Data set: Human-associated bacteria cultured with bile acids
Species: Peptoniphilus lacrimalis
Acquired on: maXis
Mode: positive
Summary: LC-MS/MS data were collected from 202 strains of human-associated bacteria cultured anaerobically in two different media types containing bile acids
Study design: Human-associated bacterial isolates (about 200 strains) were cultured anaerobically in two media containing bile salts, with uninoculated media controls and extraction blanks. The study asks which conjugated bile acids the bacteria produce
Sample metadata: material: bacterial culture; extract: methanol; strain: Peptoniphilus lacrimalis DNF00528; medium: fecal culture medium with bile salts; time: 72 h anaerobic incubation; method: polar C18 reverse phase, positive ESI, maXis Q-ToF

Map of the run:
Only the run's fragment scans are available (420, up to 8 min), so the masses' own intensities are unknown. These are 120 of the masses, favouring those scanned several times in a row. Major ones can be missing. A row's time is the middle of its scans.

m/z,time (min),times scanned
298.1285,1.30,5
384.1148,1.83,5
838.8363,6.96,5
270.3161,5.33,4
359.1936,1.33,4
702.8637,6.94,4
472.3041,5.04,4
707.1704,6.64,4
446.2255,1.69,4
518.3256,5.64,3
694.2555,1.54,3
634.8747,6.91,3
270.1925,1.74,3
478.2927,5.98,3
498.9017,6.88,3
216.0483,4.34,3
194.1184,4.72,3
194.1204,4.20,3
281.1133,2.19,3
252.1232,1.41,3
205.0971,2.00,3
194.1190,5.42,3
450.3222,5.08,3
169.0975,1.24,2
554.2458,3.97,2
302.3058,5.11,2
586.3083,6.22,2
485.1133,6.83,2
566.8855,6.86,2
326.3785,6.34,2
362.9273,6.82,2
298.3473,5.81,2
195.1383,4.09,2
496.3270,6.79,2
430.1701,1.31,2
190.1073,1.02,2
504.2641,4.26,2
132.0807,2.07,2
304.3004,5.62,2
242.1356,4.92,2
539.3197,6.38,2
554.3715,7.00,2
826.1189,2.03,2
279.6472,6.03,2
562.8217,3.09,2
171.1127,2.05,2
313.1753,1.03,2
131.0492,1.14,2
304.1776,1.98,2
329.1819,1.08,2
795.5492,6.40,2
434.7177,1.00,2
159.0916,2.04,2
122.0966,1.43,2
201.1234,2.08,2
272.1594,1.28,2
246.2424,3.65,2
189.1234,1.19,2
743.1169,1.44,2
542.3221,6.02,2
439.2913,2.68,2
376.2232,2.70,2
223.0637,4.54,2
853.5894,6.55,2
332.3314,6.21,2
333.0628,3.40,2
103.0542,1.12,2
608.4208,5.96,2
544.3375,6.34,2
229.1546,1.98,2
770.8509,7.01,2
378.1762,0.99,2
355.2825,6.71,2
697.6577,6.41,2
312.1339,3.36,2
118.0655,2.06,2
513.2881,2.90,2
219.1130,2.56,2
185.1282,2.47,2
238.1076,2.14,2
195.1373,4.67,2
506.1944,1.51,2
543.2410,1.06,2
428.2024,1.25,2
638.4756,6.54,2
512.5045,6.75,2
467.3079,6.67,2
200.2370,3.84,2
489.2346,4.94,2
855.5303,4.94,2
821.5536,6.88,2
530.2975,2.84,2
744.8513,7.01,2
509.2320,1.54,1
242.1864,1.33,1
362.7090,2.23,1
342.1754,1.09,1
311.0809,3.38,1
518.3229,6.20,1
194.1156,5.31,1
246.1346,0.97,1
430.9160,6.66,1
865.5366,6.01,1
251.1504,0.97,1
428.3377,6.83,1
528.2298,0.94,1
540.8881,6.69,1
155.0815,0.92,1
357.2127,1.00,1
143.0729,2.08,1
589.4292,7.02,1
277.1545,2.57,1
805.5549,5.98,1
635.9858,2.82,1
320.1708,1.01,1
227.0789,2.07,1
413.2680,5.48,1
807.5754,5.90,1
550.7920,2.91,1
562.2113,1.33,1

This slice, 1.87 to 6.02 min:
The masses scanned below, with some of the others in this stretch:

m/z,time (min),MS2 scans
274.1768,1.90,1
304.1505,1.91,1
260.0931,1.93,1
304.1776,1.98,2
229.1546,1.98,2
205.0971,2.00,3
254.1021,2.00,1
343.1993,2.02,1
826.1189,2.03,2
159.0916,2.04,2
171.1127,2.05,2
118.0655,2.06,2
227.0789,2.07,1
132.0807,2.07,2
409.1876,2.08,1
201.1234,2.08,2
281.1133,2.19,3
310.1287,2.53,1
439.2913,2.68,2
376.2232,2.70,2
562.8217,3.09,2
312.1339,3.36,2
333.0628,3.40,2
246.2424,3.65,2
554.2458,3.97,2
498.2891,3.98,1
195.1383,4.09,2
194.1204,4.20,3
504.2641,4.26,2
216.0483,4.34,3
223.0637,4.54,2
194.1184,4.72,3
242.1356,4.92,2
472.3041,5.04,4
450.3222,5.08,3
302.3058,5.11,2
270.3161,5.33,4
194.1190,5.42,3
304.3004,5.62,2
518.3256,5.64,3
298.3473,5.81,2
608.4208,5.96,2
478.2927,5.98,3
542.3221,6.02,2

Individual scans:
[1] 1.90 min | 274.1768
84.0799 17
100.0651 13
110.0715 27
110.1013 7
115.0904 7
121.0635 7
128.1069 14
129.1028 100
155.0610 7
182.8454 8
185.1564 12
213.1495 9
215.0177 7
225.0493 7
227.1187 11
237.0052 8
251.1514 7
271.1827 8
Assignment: C12H24N3O4+; most likely C12H23N3O4 as [M+H]+. No structure assigned. A better scan would help confirm this. Confidence 0.72.
Chance of each structure for C12H23N3O4 [M+H]+: Gly-Val-Val, CC(C)C(NC(=O)C(NC(=O)CN)C(C)C)C(=O)O, p=0.15 | none of these, p=0.85
Peak formulas, by exact mass: 129.1028 C6H13N2O+ | 128.1069 C7H14NO+ | 110.0715 C5H8N3+ | 84.0799 C5H10N+

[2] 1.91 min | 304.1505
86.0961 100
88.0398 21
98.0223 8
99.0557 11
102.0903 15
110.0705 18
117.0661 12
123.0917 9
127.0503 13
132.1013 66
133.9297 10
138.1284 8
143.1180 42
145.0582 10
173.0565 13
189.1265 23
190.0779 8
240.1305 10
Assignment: Best ion formula, uncertain: C12H22N3O6+. Confidence 0.68.
Chance of each structure for C12H21N3O6 [M+H]+: Asp-Gly-Ile, CCC(C)C(NC(=O)CNC(=O)C(N)CC(=O)O)C(=O)O, p=0.14 | Gly-Asp-Ile, CCC(C)C(NC(=O)C(CC(=O)O)NC(=O)CN)C(=O)O, p=0.12 | Gly-Asp-Leu, CC(C)CC(NC(=O)C(CC(=O)O)NC(=O)CN)C(=O)O, p=0.09 | Asp-Gly-Leu, CC(C)CC(NC(=O)CNC(=O)C(N)CC(=O)O)C(=O)O, p=0.07 | none of these, p=0.58
Peak formulas, by exact mass: 189.1265 C11H15N3+• | 173.0565 C6H9N2O4+ | 143.1180 C7H15N2O+ | 138.1284 C9H16N+ | 132.1013 C6H14NO2+ | 127.0503 C5H7N2O2+ | 123.0917 C7H11N2+ | 117.0661 C4H9N2O2+ | 110.0705 C5H8N3+ | 102.0903 C5H12NO+ | 99.0557 C4H7N2O+ | 88.0398 C3H6NO2+ | 86.0961 C5H12N+

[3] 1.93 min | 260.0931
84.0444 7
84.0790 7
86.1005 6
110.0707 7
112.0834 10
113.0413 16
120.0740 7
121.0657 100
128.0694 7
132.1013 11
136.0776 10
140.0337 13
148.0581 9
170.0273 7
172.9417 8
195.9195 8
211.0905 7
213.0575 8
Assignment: C14H14NO4+; most likely C14H13NO4 as [M+H]+. No structure assigned. A better scan would help confirm this. Confidence 0.82.
Peak formulas, by exact mass: 140.0337 C6H6NO3+ | 121.0657 C8H9O+ | 84.0444 C4H6NO+

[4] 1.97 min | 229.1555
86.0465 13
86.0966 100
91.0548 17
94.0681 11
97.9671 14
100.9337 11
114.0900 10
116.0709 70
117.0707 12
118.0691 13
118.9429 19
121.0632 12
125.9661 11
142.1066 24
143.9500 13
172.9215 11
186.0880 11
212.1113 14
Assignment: Best ion formula, uncertain: C11H21N2O3+. Confidence 0.70. Likely class: Carboxylic acids and derivatives.
Chance of each structure for C11H20N2O3 [M+H]+: Leucylproline, CC(C)CC(N)C(=O)N1CCCC1C(=O)O, p=0.10 | H-Ile-Pro-OH, CCC(C)C(N)C(=O)N1CCCC1C(=O)O, p=0.03 | none of these, p=0.87
Peak formulas, by exact mass: 117.0707 C9H9+ | 116.0709 C5H10NO2+ | 91.0548 C7H7+ | 86.0966 C5H12N+

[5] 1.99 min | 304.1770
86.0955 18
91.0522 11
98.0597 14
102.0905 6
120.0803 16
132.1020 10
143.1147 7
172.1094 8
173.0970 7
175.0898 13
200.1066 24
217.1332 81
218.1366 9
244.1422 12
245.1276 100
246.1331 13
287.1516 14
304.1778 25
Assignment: [M+H]+ of C15H21N5O2; probably N=C(N)NCCCC1NC(=O)C(Cc2ccccc2)NC1=O or a near isomer. Confidence 0.76.
Peak formulas, by exact mass: 304.1778 precursor | 287.1516 C15H19N4O2+ (NH3 lost) | 245.1276 C14H17N2O2+ (CH5N3 lost) | 217.1332 C13H17N2O+ (C2H5N3O lost) | 200.1066 C13H14NO+ | 173.0970 C12H13O+ | 132.1020 C6H14NO2+ | 120.0803 C8H10N+ | 102.0905 C5H12NO+ | 98.0597 C5H8NO+ | 86.0955 C5H12N+

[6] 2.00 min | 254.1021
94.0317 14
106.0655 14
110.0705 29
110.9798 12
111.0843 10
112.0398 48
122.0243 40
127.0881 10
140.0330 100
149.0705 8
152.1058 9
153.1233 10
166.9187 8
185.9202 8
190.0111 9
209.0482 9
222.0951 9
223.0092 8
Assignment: Best ion formula, uncertain: C12H16NO5+.

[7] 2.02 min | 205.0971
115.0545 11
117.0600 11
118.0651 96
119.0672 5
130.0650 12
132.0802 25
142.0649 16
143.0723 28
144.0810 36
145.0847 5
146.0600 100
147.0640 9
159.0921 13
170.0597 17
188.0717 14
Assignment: Tryptophan, C11H12N2O2, [M+H]+, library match (level 2). SMILES c1[nH]c2ccccc2c1CC(N)C(=O)O. (Indoles and derivatives).
Peak formulas, by exact mass: 170.0597 C11H8NO+ (H2O + NH3 lost) | 159.0921 C10H11N2+ tryptophan immonium | 146.0600 C9H8NO+ (C2H5NO lost) | 144.0810 C10H10N+ (CH3NO2 lost) | 143.0723 C10H9N+• | 142.0649 C10H8N+ (CH5NO2 lost) | 132.0802 C9H10N+ (C2H3NO2 lost) | 130.0650 C9H8N+ indolylmethyl (quinolinium) | 118.0651 C8H8N+ (C3H5NO2 lost) | 115.0545 C9H7+ (C2H6N2O2 lost)

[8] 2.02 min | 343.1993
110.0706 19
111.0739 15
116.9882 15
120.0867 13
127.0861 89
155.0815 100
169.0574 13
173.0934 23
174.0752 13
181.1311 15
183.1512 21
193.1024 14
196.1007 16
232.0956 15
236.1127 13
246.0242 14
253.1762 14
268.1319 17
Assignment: Best ion formula, uncertain: C15H27N4O5+. A better scan would help confirm this. Confidence 0.75.
Peak formulas, by exact mass: 232.0956 C13H14NO3+ | 174.0752 C7H12NO4+ | 155.0815 C7H11N2O2+ | 127.0861 C6H11N2O+ | 110.0706 C5H8N3+

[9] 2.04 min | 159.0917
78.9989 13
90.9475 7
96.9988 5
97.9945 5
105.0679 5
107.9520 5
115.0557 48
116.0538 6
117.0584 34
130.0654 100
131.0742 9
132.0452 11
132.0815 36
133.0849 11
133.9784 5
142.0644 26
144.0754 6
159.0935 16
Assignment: C10H11N2+; most likely C10H10N2 as [M+H]+. No structure assigned. A better scan would help confirm this. Confidence 0.90.
Chance of each structure for C10H10N2 [M+H]+: 1,2,3,4-tetrahydropyrrolo[2,3-b]indole, c1ccc2c3c([nH]c2c1)NCC3, p=0.26 | 4-(1H-pyridin-4-ylidene)-1H-pyridine, C1=CC(=C2C=CNC=C2)C=CN1, p=0.06 | 3-(aziridin-2-yl)-1H-indole, c1ccc2c(C3CN3)c[nH]c2c1, p=0.04 | 1,2,3,4-tetrahydropyrrolo[3,4-b]indole, c1ccc2c3c([nH]c2c1)CNC3, p=0.04 | 2-(1H-indol-3-yl)ethanimine, N=CCc1c[nH]c2ccccc12, p=0.03 | none of these, p=0.57
Peak formulas, by exact mass: 142.0644 C10H8N+ (NH3 lost) | 132.0815 C9H10N+ (HCN lost) | 130.0654 C9H8N+ (CH3N lost)

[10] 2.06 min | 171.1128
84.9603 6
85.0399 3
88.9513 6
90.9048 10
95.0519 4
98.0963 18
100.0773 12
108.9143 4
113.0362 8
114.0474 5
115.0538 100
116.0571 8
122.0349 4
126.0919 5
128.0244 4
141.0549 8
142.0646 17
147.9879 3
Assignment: Best ion formula, uncertain: C8H15N2O2+. Some main peaks are unassigned, so the spectrum may be mixed.

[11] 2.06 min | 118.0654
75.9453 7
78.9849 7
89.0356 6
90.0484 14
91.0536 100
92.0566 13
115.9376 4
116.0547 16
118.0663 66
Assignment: Ion formula C8H8N+; adduct and structure open. A better scan would help confirm this. Confidence 0.98.
Peak formulas, by exact mass: 118.0663 precursor | 91.0536 C7H7+ (HCN lost)

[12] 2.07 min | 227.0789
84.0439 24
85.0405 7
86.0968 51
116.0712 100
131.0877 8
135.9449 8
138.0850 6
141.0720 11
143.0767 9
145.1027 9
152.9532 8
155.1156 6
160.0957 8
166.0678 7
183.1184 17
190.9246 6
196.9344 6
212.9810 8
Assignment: Elutes with scan 7, and together they fit one molecule, C11H12N2O2, as [M+H]+ there and [M+Na]+ here. So this ion is probably C11H12N2NaO2+.
Peak formulas, by exact mass: 116.0712 C5H10NO2+ | 85.0405 C3H5N2O+ | 84.0439 C4H6NO+

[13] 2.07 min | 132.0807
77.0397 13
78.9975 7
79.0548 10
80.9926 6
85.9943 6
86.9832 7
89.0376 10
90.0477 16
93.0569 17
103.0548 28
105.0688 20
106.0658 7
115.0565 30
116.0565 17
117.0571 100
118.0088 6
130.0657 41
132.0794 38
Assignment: Ion formula C9H10N+; adduct and structure open. A better scan would help confirm this. Confidence 0.97.
Peak formulas, by exact mass: 132.0794 precursor | 117.0571 C8H7N+• | 106.0658 C7H8N+ (C2H2 lost) | 103.0548 C8H7+ (CH3N lost) | 93.0569 C6H7N+• | 89.0376 C7H5+ (C2H5N lost) | 79.0548 C6H7+ (C3H3N lost)

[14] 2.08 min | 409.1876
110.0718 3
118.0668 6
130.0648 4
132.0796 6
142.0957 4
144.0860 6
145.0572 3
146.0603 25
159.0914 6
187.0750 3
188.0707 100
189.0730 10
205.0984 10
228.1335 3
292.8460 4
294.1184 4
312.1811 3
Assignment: Elutes with scan 7, and the two masses fit one molecule, C11H12N2O2, as [M+H]+ there and [2M+H]+ here. The ion is then C22H25N4O4+.
Peak formulas, by exact mass: 188.0707 C11H10NO2+ | 159.0914 C10H11N2+ | 146.0603 C9H8NO+ | 130.0648 C9H8N+

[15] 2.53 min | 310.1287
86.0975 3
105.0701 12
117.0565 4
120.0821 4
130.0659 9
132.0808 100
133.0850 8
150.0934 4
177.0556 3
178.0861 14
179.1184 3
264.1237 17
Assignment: C15H20NO6+; most likely C15H19NO6 as [M+H]+. No structure assigned. Confidence 0.95. Likely class: Carboxylic acids and derivatives.
Peak formulas, by exact mass: 264.1237 C14H18NO4+ (CH2O2 lost) | 178.0861 C10H12NO2+ | 132.0808 C9H10N+ | 130.0659 C9H8N+ | 105.0701 C8H9+

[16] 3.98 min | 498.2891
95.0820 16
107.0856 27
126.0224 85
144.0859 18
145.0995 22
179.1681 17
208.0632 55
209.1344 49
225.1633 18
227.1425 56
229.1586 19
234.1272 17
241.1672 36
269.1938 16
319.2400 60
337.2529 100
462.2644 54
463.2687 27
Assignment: Ion formula C26H44NO6S+; adduct and structure open. Confidence 0.99. Likely class: Steroids and steroid derivatives.
Peak formulas, by exact mass: 462.2644 C26H40NO4S+ (2 H2O lost) | 337.2529 C24H33O+ | 319.2400 C24H31+ | 269.1938 C16H29OS+ | 234.1272 C17H16N+ | 229.1586 C16H21O+ | 227.1425 C16H19O+ | 225.1633 C17H21+ | 208.0632 C7H14NO4S+ | 126.0224 C2H8NO3S+ | 107.0856 C8H11+

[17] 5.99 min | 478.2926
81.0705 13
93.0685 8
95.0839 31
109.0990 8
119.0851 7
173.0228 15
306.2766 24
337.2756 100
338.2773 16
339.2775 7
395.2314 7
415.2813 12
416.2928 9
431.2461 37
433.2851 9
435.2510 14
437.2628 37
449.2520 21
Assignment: Ion formula C23H45NO7P+; adduct and structure open. Confidence 0.97. Likely class: Glycerophospholipids.
Peak formulas, by exact mass: 435.2510 C21H40O7P+ (C2H5N lost) | 416.2928 C22H43NO4P+ (CH2O3 lost) | 337.2756 C21H37O3+ | 119.0851 C9H11+ | 81.0705 C6H9+

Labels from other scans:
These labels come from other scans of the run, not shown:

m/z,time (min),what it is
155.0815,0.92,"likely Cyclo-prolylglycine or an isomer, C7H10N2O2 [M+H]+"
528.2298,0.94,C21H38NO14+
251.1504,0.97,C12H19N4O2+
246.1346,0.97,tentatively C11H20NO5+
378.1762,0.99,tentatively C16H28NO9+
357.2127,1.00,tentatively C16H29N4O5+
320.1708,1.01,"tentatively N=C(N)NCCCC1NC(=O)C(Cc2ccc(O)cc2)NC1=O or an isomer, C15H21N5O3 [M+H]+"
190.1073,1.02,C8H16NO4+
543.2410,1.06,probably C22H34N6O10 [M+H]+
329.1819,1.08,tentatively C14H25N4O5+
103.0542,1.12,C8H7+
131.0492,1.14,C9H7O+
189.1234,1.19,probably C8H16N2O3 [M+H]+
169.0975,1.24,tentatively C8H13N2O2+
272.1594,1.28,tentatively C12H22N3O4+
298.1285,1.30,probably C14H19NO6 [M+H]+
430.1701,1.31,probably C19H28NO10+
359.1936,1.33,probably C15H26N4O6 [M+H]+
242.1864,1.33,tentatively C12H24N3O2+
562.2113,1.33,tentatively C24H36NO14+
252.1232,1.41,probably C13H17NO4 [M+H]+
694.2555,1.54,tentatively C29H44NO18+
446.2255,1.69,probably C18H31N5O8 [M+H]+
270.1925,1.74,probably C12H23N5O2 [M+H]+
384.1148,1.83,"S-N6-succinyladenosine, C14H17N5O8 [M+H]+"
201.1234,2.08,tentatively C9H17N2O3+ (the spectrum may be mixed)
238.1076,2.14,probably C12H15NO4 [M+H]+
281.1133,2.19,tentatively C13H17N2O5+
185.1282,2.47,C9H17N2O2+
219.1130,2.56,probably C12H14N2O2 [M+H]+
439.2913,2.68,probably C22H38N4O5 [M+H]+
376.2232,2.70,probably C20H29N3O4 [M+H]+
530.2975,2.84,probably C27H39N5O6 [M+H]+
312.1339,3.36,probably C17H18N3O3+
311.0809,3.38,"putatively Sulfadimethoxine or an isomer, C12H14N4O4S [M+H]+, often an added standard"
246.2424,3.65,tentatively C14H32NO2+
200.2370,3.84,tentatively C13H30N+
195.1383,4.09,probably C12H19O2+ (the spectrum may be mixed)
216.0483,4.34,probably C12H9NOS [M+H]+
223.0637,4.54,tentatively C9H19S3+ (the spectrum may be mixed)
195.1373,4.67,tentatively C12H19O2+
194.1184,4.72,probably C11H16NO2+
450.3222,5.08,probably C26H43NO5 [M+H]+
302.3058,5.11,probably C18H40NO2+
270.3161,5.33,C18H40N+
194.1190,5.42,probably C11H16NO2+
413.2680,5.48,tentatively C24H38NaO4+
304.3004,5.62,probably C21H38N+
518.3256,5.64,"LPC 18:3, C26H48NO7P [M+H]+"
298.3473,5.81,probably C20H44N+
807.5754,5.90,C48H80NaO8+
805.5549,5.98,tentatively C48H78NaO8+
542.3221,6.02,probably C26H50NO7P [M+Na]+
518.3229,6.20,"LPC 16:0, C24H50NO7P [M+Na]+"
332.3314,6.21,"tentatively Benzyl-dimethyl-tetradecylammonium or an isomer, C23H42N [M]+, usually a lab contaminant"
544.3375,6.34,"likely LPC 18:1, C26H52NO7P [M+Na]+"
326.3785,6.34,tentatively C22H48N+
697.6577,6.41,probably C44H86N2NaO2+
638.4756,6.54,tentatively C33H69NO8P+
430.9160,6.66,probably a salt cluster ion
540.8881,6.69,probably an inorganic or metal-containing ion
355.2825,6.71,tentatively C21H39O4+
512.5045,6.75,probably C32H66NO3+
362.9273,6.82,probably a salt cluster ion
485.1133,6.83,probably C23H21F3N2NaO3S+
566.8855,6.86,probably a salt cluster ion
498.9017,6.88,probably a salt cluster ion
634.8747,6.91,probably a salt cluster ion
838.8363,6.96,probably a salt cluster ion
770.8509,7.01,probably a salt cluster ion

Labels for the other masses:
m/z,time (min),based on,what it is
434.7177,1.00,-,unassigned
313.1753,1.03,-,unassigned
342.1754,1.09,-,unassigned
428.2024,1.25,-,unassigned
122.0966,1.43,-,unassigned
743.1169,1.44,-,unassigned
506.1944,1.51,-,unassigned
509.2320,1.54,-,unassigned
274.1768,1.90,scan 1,probably C12H23N3O4 [M+H]+
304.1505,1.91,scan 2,tentatively C12H22N3O6+
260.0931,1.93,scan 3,probably C14H13NO4 [M+H]+
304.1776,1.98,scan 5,"likely N=C(N)NCCCC1NC(=O)C(Cc2ccccc2)NC1=O or an isomer, C15H21N5O2 [M+H]+"
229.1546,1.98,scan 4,tentatively C11H21N2O3+
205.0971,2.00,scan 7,"putatively Tryptophan, C11H12N2O2 [M+H]+"
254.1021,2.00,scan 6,tentatively C12H16NO5+
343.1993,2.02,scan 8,tentatively C15H27N4O5+
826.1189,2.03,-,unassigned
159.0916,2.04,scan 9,probably C10H10N2 [M+H]+
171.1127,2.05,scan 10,tentatively C8H15N2O2+ (the spectrum may be mixed)
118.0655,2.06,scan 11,probably C8H8N+
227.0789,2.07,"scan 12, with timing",probably [M+Na]+ of the molecule that gives 205.0971 (putatively Tryptophan)
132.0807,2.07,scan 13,probably C9H10N+
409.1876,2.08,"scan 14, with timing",probably [2M+H]+ of the molecule that gives 205.0971 (putatively Tryptophan)
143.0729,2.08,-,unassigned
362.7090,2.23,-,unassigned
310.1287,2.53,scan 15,probably C15H19NO6 [M+H]+
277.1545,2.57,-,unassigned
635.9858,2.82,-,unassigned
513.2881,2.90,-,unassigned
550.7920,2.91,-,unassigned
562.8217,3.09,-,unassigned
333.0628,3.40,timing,"probably [M+Na]+ of the molecule that gives 311.0809 (putatively Sulfadimethoxine or an isomer), often an added standard"
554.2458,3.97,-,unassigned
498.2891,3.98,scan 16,C26H44NO6S+
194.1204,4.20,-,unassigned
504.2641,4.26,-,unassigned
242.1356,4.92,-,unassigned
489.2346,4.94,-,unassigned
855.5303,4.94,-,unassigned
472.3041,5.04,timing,probably [M+Na]+ of the molecule that gives 450.3222 (C26H43NO5)
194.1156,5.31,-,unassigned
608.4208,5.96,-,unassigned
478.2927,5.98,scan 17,C23H45NO7P+
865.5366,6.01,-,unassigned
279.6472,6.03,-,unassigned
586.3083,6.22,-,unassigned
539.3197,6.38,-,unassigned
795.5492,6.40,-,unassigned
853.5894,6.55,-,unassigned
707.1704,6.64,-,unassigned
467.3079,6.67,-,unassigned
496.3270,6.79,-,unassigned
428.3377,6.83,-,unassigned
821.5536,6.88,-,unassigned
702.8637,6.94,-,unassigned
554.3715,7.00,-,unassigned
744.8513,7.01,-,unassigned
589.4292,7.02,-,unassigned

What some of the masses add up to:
- At 2.00 min, 3 masses probably come from one molecule, putatively Tryptophan (C11H12N2O2): 205.0971 [M+H]+, 227.0789 [M+Na]+ and 409.1876 [2M+H]+.
- At 3.38 min, 2 masses probably come from one molecule, putatively Sulfadimethoxine or an isomer (C12H14N4O4S), often an added standard: 311.0809 [M+H]+ and 333.0628 [M+Na]+.
- At 5.08 min, 2 masses probably come from one molecule, C26H43NO5: 450.3222 [M+H]+ and 472.3041 [M+Na]+.